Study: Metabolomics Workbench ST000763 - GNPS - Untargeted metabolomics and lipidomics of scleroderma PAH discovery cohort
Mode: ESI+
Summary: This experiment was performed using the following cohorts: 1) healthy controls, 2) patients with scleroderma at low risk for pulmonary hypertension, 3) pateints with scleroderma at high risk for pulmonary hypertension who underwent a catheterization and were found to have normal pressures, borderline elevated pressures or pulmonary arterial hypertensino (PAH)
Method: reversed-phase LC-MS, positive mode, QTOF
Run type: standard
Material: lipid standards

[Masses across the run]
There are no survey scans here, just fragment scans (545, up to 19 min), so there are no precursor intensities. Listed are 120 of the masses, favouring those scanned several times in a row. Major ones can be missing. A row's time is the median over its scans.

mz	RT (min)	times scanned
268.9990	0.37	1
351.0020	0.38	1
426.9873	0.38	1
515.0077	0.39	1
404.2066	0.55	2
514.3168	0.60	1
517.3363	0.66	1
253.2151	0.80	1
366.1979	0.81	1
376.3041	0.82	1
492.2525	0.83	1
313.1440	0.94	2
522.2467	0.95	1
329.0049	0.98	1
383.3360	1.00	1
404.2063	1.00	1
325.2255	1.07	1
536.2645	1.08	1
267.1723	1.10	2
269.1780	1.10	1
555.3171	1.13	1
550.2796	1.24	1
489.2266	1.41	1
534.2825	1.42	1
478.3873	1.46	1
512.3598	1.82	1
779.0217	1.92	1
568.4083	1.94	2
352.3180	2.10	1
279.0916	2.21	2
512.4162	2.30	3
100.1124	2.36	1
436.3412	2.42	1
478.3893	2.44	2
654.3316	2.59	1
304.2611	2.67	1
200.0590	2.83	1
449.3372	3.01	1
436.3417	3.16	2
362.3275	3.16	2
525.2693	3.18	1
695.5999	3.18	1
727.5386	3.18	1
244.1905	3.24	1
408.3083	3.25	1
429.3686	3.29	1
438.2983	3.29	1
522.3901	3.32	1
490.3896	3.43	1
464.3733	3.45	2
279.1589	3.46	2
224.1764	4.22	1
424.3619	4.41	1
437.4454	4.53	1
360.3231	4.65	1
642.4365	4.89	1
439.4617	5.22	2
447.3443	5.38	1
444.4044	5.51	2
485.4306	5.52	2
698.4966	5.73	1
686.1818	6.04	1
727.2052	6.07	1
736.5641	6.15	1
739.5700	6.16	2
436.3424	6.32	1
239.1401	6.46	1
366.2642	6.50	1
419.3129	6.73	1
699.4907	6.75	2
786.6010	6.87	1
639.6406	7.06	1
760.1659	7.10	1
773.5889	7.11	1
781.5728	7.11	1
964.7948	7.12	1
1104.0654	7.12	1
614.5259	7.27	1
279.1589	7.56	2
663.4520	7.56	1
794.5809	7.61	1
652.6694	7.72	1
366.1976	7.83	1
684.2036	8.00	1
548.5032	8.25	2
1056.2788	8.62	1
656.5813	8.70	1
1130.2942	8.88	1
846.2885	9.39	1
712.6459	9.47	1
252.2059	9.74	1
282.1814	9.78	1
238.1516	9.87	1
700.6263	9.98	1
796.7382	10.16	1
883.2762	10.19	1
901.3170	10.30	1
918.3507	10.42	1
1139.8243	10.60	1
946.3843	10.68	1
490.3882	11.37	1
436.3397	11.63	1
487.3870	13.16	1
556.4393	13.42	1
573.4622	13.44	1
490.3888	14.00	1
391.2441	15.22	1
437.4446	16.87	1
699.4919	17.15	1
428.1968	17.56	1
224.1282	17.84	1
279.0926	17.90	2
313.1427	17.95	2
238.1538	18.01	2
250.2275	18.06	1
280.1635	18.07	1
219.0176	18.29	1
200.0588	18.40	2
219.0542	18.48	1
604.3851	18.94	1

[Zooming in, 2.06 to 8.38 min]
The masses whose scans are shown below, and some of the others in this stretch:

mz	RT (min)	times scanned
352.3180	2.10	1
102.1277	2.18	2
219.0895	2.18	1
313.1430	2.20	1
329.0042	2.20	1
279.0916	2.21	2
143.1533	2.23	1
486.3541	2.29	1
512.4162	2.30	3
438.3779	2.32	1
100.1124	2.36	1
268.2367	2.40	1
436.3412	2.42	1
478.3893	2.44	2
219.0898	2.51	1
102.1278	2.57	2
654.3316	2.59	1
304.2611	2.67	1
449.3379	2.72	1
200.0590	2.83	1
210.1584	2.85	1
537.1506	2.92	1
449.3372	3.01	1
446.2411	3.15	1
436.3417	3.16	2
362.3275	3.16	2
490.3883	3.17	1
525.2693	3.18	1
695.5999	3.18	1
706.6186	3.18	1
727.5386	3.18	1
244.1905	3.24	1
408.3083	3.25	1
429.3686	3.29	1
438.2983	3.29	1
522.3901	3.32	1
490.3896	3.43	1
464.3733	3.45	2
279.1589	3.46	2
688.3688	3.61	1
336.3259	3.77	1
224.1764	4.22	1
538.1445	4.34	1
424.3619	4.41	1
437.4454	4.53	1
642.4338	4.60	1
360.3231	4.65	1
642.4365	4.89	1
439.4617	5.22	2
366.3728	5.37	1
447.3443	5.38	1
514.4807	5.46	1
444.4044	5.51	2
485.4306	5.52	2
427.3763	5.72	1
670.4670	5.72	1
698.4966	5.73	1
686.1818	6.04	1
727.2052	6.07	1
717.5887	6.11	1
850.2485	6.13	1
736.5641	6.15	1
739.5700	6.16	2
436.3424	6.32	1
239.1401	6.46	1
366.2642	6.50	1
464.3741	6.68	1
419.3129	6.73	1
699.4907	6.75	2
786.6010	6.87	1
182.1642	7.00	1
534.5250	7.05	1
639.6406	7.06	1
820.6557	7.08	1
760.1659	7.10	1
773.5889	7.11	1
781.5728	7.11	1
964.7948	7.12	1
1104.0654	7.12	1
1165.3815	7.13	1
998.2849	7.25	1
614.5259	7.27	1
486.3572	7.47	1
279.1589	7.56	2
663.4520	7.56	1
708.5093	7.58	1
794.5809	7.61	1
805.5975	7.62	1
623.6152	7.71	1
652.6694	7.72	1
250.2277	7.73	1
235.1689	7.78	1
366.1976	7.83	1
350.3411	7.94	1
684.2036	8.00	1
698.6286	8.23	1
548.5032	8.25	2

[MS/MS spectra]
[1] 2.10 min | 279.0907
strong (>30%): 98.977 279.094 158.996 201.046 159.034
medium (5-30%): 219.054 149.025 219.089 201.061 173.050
Reads as metal adduct ion. (p = 0.56)

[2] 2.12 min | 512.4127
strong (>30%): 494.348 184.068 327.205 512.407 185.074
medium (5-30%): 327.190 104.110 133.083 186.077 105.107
Best ion formula, uncertain: C26H58NO8+. This scan alone may not settle the call.

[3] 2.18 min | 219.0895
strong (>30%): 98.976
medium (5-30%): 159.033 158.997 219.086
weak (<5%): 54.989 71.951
Reads as metal adduct ion. (p = 0.71)

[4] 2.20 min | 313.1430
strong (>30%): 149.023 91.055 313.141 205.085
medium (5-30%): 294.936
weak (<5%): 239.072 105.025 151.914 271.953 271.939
[M+H]+ of C19H20O4; probably Benzyl butyl phthalate, CCCCOC(=O)c1ccccc1C(=O)OCc1ccccc1 or a near isomer. (p = 0.81). Likely class: Benzene and substituted derivatives.
Ranked candidates for C19H20O4 [M+H]+: 45% Benzyl butyl phthalate, CCCCOC(=O)c1ccccc1C(=O)OCc1ccccc1; 55% something else

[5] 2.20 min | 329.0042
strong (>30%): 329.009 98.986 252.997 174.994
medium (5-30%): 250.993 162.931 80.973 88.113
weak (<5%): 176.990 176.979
Low-mass fragments fit 88.113 C5H14N+. Formula: undetermined. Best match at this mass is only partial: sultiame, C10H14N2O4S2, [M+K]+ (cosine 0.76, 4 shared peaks).

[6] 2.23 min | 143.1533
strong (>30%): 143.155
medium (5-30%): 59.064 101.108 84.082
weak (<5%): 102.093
C8H19N2+; most likely C8H18N2 as [M+H]+. No structure assigned.

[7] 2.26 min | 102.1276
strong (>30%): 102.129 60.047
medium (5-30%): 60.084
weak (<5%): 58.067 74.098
Best ion formula, uncertain: C6H16N+.

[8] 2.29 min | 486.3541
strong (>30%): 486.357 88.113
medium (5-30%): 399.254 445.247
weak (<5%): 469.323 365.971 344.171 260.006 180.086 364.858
Best ion formula, uncertain: C28H49NNaO4+. Another ion of the same compound would help confirm this. (p = 0.71)

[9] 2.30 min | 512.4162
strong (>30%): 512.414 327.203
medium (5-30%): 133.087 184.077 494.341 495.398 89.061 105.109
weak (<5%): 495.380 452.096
C26H58NO8+; most likely C26H54O8 as [M+NH4]+. No structure assigned. This scan alone may not settle the call. (p = 0.78).
Ranked candidates for C26H54O8 [M+NH4]+: 34% Dodecylheptaglycol, CCCCCCCCCCCCOCCOCCOCCOCCOCCOCCOCCO; 66% something else

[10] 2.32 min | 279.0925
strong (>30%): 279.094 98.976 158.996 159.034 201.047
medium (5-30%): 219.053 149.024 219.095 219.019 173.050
Neutral losses: C6H6 to 201.047. Composition C18H16OP+; not identified further. Much of the strong signal is not assigned to this ion.

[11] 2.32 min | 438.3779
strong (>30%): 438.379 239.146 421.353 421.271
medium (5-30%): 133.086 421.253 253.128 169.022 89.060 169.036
Neutral losses: NH3 to 421.353. Best ion formula, uncertain: C23H52NO6+. This scan alone may not settle the call.

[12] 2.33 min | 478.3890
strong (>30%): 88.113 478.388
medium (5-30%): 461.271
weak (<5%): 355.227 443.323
Best ion formula, uncertain: C29H52NO4+. This scan alone may not settle the call.

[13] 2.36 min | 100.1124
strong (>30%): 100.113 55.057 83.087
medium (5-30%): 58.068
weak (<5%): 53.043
Neutral losses: NH3 to 83.087. Composition C6H14N+; not identified further.

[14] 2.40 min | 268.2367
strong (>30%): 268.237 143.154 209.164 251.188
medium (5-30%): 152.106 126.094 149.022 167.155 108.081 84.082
Neutral losses: C3H9N to 209.164. Low-mass fragments fit 143.154 C8H19N2+, 108.081 C7H10N+. Formula: undetermined. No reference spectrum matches.

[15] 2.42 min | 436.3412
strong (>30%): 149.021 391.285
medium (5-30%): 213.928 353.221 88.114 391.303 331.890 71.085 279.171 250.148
Neutral losses: C2H7N to 391.285. Composition C26H46NO4+; not identified further. This scan alone may not settle the call.

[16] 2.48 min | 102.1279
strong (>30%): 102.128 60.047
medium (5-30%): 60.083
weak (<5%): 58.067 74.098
Best ion formula, uncertain: C6H16N+.

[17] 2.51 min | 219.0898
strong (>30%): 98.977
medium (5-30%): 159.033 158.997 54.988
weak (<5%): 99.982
Reads as metal adduct ion. (p = 0.71)

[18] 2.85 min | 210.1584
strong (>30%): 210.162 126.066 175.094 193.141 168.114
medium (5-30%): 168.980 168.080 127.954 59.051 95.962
Best ion formula, uncertain: C11H20N3O+. This scan alone may not settle the call.

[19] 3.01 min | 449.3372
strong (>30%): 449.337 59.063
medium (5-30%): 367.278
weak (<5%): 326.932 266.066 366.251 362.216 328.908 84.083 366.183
Composition C26H45N2O4+; not identified further. Another ion of the same compound would help confirm this.

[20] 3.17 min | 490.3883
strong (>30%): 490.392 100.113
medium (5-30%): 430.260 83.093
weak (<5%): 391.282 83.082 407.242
C30H52NO4+; most likely C30H51NO4 as [M+H]+. No structure assigned. (p = 0.82) Likely class: Steroids and steroid derivatives. This scan alone may not settle the call.

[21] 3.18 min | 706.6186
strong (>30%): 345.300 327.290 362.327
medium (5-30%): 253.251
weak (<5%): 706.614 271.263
A weak lead: MG 17:0, C20H40O4, [2M+NH4]+. Another ion of the same compound would help confirm this. (p = 0.62)

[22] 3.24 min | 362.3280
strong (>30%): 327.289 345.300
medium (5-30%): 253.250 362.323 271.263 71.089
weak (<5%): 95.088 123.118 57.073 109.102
Comes out with scan 21, and together they fit one molecule, C20H40O4, as [2M+NH4]+ there and [M+NH4]+ here. Probably MG 17:0, C20H40O4, as [M+NH4]+. (p = 0.83)

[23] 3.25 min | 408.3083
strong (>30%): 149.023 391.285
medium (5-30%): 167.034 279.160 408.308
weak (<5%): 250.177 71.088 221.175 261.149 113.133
C24H42NO4+; most likely C24H38O4 as [M+NH4]+. No structure assigned. (p = 0.87)

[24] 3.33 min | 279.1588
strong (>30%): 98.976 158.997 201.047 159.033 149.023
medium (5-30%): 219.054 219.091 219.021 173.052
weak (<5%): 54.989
Probably not a sample metabolite as such: calcium adduct ion, CaC10H27N2O4+. (p = 0.73)

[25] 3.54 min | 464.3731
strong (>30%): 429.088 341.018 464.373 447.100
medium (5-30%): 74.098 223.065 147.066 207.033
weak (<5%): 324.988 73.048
Reads as siloxane background ion. (p = 0.95)

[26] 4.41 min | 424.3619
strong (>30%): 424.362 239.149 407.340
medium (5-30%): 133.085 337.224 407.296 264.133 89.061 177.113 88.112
[M+NH4]+ of C22H46O6; a weak lead is Laureth-5, CCCCCCCCCCCCOCCOCCOCCOCCOCCO or something close to it. (p = 0.67)

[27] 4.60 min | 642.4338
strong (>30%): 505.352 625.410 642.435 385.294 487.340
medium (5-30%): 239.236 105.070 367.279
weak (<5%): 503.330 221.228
Neutral losses: NH3 to 625.410. Low-mass fragments fit 105.070 C8H9+. Formula candidates: C33H60N3O9+ 0.29. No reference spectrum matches.

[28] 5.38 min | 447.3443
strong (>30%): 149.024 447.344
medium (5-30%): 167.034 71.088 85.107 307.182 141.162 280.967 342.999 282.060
C28H47O4+; most likely C28H46O4 as [M+H]+. No structure assigned. (p = 0.82)

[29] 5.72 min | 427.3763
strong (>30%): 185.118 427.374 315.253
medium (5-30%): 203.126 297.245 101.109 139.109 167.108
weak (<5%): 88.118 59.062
Low-mass fragments fit 167.108 C10H15O2+. Formula candidates: C26H51O4+ 0.68. The first would be C26H50O4 as [M+H]+. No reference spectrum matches.

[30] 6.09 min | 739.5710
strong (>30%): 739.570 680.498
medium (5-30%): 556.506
Neutral losses: C3H9N to 680.498. C40H81N2NaO6P+; most likely C40H81N2O6P as [M+Na]+. No structure assigned. (p = 0.89)

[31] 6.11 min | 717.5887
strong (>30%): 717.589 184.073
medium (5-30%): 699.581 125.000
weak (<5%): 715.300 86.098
Comes out with scan 30, and together they fit one molecule, C40H81N2O6P, as [M+Na]+ there and [M+H]+ here. Lipid: SM 35:1;O2 (C40H81N2O6P, [M+H]+).

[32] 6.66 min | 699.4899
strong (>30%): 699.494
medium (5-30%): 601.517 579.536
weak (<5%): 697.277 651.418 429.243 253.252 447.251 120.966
Neutral losses: H3PO4 to 601.517. Formula candidates: C37H73NaO8P+ 0.34; C39H72O8P+ 0.09. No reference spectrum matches.

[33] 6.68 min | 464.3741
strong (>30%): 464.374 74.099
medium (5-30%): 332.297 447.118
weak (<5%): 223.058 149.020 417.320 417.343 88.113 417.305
Best ion formula, uncertain: C28H50NO4+. This scan alone may not settle the call.

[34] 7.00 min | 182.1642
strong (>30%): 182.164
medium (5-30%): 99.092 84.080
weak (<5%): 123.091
Neutral losses: C3H9N to 123.091. Best ion formula, uncertain: C10H20N3+. This scan alone may not settle the call. (p = 0.72)

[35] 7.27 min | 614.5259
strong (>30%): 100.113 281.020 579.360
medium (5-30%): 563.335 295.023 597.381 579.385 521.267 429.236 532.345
Low-mass fragments fit 100.113 C6H14N+. Formula: undetermined. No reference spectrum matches.

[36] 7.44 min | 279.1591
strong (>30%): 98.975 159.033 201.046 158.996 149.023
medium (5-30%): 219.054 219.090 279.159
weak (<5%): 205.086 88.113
Best ion formula, uncertain: C16H23O4+. May be an in-source fragment. Much of the strong signal is not assigned to this ion.

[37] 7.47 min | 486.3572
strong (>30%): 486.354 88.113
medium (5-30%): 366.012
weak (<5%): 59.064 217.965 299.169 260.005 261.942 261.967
Best ion formula, uncertain: C28H49NNaO4+. Another ion of the same compound would help confirm this. (p = 0.66)

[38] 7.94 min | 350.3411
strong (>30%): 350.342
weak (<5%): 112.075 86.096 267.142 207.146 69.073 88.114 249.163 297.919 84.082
Best ion formula, uncertain: C23H44NO+.

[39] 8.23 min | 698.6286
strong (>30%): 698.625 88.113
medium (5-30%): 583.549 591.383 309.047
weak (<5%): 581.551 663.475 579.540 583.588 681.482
Best ion formula, uncertain: C42H84NO6+. This scan alone may not settle the call. (p = 0.78)

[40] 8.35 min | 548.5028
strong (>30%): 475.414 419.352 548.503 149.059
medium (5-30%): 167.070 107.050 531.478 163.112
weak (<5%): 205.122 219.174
Neutral losses: NH3 to 531.478. [M+NH4]+ of C35H62O3; probably Irganox 1076, CCCCCCCCCCCCCCCCCCOC(=O)CCc1cc(C(C)(C)C)c(O)c(C(C)(C)C)c1 or a near isomer. (p = 0.87).
Ranked candidates for C35H62O3 [M+NH4]+: 39% Irganox 1076, CCCCCCCCCCCCCCCCCCOC(=O)CCc1cc(C(C)(C)C)c(O)c(C(C)(C)C)c1; 3% octadecyl 3-(2,3-ditert-butyl-4-hydroxyphenyl)propanoate, CCCCCCCCCCCCCCCCCCOC(=O)CCc1ccc(O)c(C(C)(C)C)c1C(C)(C)C; 58% something else

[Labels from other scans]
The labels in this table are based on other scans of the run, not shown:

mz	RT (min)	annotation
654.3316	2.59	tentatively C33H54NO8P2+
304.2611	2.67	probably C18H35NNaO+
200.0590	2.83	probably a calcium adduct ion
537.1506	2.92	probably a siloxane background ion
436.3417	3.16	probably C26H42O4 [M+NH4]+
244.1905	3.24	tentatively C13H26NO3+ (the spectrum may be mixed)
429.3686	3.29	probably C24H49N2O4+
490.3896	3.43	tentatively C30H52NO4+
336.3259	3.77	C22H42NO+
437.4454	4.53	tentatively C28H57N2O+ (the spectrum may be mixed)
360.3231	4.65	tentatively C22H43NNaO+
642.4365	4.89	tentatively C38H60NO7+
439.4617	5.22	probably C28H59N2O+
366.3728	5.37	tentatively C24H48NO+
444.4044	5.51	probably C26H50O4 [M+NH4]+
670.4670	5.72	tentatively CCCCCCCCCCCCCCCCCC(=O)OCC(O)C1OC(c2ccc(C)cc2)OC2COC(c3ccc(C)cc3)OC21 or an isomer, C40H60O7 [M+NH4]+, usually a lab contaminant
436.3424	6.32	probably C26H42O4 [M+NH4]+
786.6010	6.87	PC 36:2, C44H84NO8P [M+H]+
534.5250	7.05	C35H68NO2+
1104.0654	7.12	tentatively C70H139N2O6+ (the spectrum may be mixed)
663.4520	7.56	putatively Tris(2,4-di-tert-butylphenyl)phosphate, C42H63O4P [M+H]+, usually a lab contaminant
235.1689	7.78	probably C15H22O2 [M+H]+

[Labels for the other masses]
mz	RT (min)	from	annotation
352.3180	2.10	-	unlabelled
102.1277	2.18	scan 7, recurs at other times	tentatively C6H16N+ (perhaps background, or a peak's tail)
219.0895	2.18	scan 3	probably a metal adduct ion
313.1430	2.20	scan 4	likely Benzyl butyl phthalate or an isomer, C19H20O4 [M+H]+, usually a lab contaminant
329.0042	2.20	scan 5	unlabelled
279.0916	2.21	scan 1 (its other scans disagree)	probably a metal adduct ion
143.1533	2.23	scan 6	probably C8H18N2 [M+H]+
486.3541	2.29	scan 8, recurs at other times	tentatively C28H49NNaO4+ (perhaps background, or a peak's tail)
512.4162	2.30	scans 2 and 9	probably C26H54O8 [M+NH4]+
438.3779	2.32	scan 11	tentatively C23H52NO6+
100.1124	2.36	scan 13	probably C6H14N+
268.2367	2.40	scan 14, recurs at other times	unlabelled (perhaps background, or a peak's tail)
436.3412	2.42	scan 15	probably C26H46NO4+
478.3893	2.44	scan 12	tentatively C29H52NO4+
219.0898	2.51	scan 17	probably a metal adduct ion
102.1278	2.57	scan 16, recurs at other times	tentatively C6H16N+ (perhaps background, or a peak's tail)
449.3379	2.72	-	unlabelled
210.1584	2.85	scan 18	tentatively C11H20N3O+
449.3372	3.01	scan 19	probably C26H45N2O4+
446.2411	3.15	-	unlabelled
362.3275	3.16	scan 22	likely MG 17:0, C20H40O4 [M+NH4]+
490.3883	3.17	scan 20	probably C30H51NO4 [M+H]+
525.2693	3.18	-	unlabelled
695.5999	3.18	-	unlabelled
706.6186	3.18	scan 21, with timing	probably [2M+NH4]+ of the molecule that gives 362.3275 (likely MG 17:0)
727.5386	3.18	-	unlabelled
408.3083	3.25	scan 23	probably C24H38O4 [M+NH4]+
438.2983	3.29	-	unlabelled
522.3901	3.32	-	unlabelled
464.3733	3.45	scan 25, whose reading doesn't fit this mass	unlabelled
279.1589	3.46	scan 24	probably a calcium adduct ion
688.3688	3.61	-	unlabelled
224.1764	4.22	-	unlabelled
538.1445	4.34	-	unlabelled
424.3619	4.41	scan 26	tentatively Laureth-5 or an isomer, C22H46O6 [M+NH4]+, usually a lab contaminant
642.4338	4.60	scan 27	unlabelled
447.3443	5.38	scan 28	probably C28H46O4 [M+H]+
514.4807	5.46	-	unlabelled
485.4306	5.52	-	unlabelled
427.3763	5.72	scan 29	unlabelled
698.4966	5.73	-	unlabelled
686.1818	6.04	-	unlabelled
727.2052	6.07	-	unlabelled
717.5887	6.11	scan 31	SM 35:1;O2, C40H81N2O6P [M+H]+
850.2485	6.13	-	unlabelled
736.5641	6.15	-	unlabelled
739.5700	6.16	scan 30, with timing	probably [M+Na]+ of the molecule that gives 717.5887 (SM 35:1;O2)
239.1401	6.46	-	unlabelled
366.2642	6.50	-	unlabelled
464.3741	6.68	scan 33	tentatively C28H50NO4+
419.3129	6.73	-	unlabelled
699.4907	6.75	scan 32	unlabelled
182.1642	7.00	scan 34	tentatively C10H20N3+
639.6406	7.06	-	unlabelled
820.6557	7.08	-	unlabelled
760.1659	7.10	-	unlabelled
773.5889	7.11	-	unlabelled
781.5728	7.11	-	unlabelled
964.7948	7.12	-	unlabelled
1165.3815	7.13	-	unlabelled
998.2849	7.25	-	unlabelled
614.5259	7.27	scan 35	unlabelled
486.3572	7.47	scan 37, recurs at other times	tentatively C28H49NNaO4+ (perhaps background, or a peak's tail)
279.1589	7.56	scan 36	tentatively C16H23O4+ (the spectrum may be mixed)
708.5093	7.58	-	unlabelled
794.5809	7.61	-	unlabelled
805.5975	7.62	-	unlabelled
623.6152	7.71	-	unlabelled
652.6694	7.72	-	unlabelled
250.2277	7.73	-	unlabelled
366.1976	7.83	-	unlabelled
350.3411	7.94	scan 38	tentatively C23H44NO+
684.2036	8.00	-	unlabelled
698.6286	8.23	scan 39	tentatively C42H84NO6+
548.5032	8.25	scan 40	likely Irganox 1076 or an isomer, C35H62O3 [M+NH4]+, usually a lab contaminant

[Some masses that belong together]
- At 3.16 min, 2 masses probably come from one molecule, likely MG 17:0 (C20H40O4): 362.3275 [M+NH4]+ and 706.6186 [2M+NH4]+.
- At 6.11 min, 2 masses probably come from one molecule, SM 35:1;O2 (C40H81N2O6P): 717.5887 [M+H]+ and 739.5700 [M+Na]+.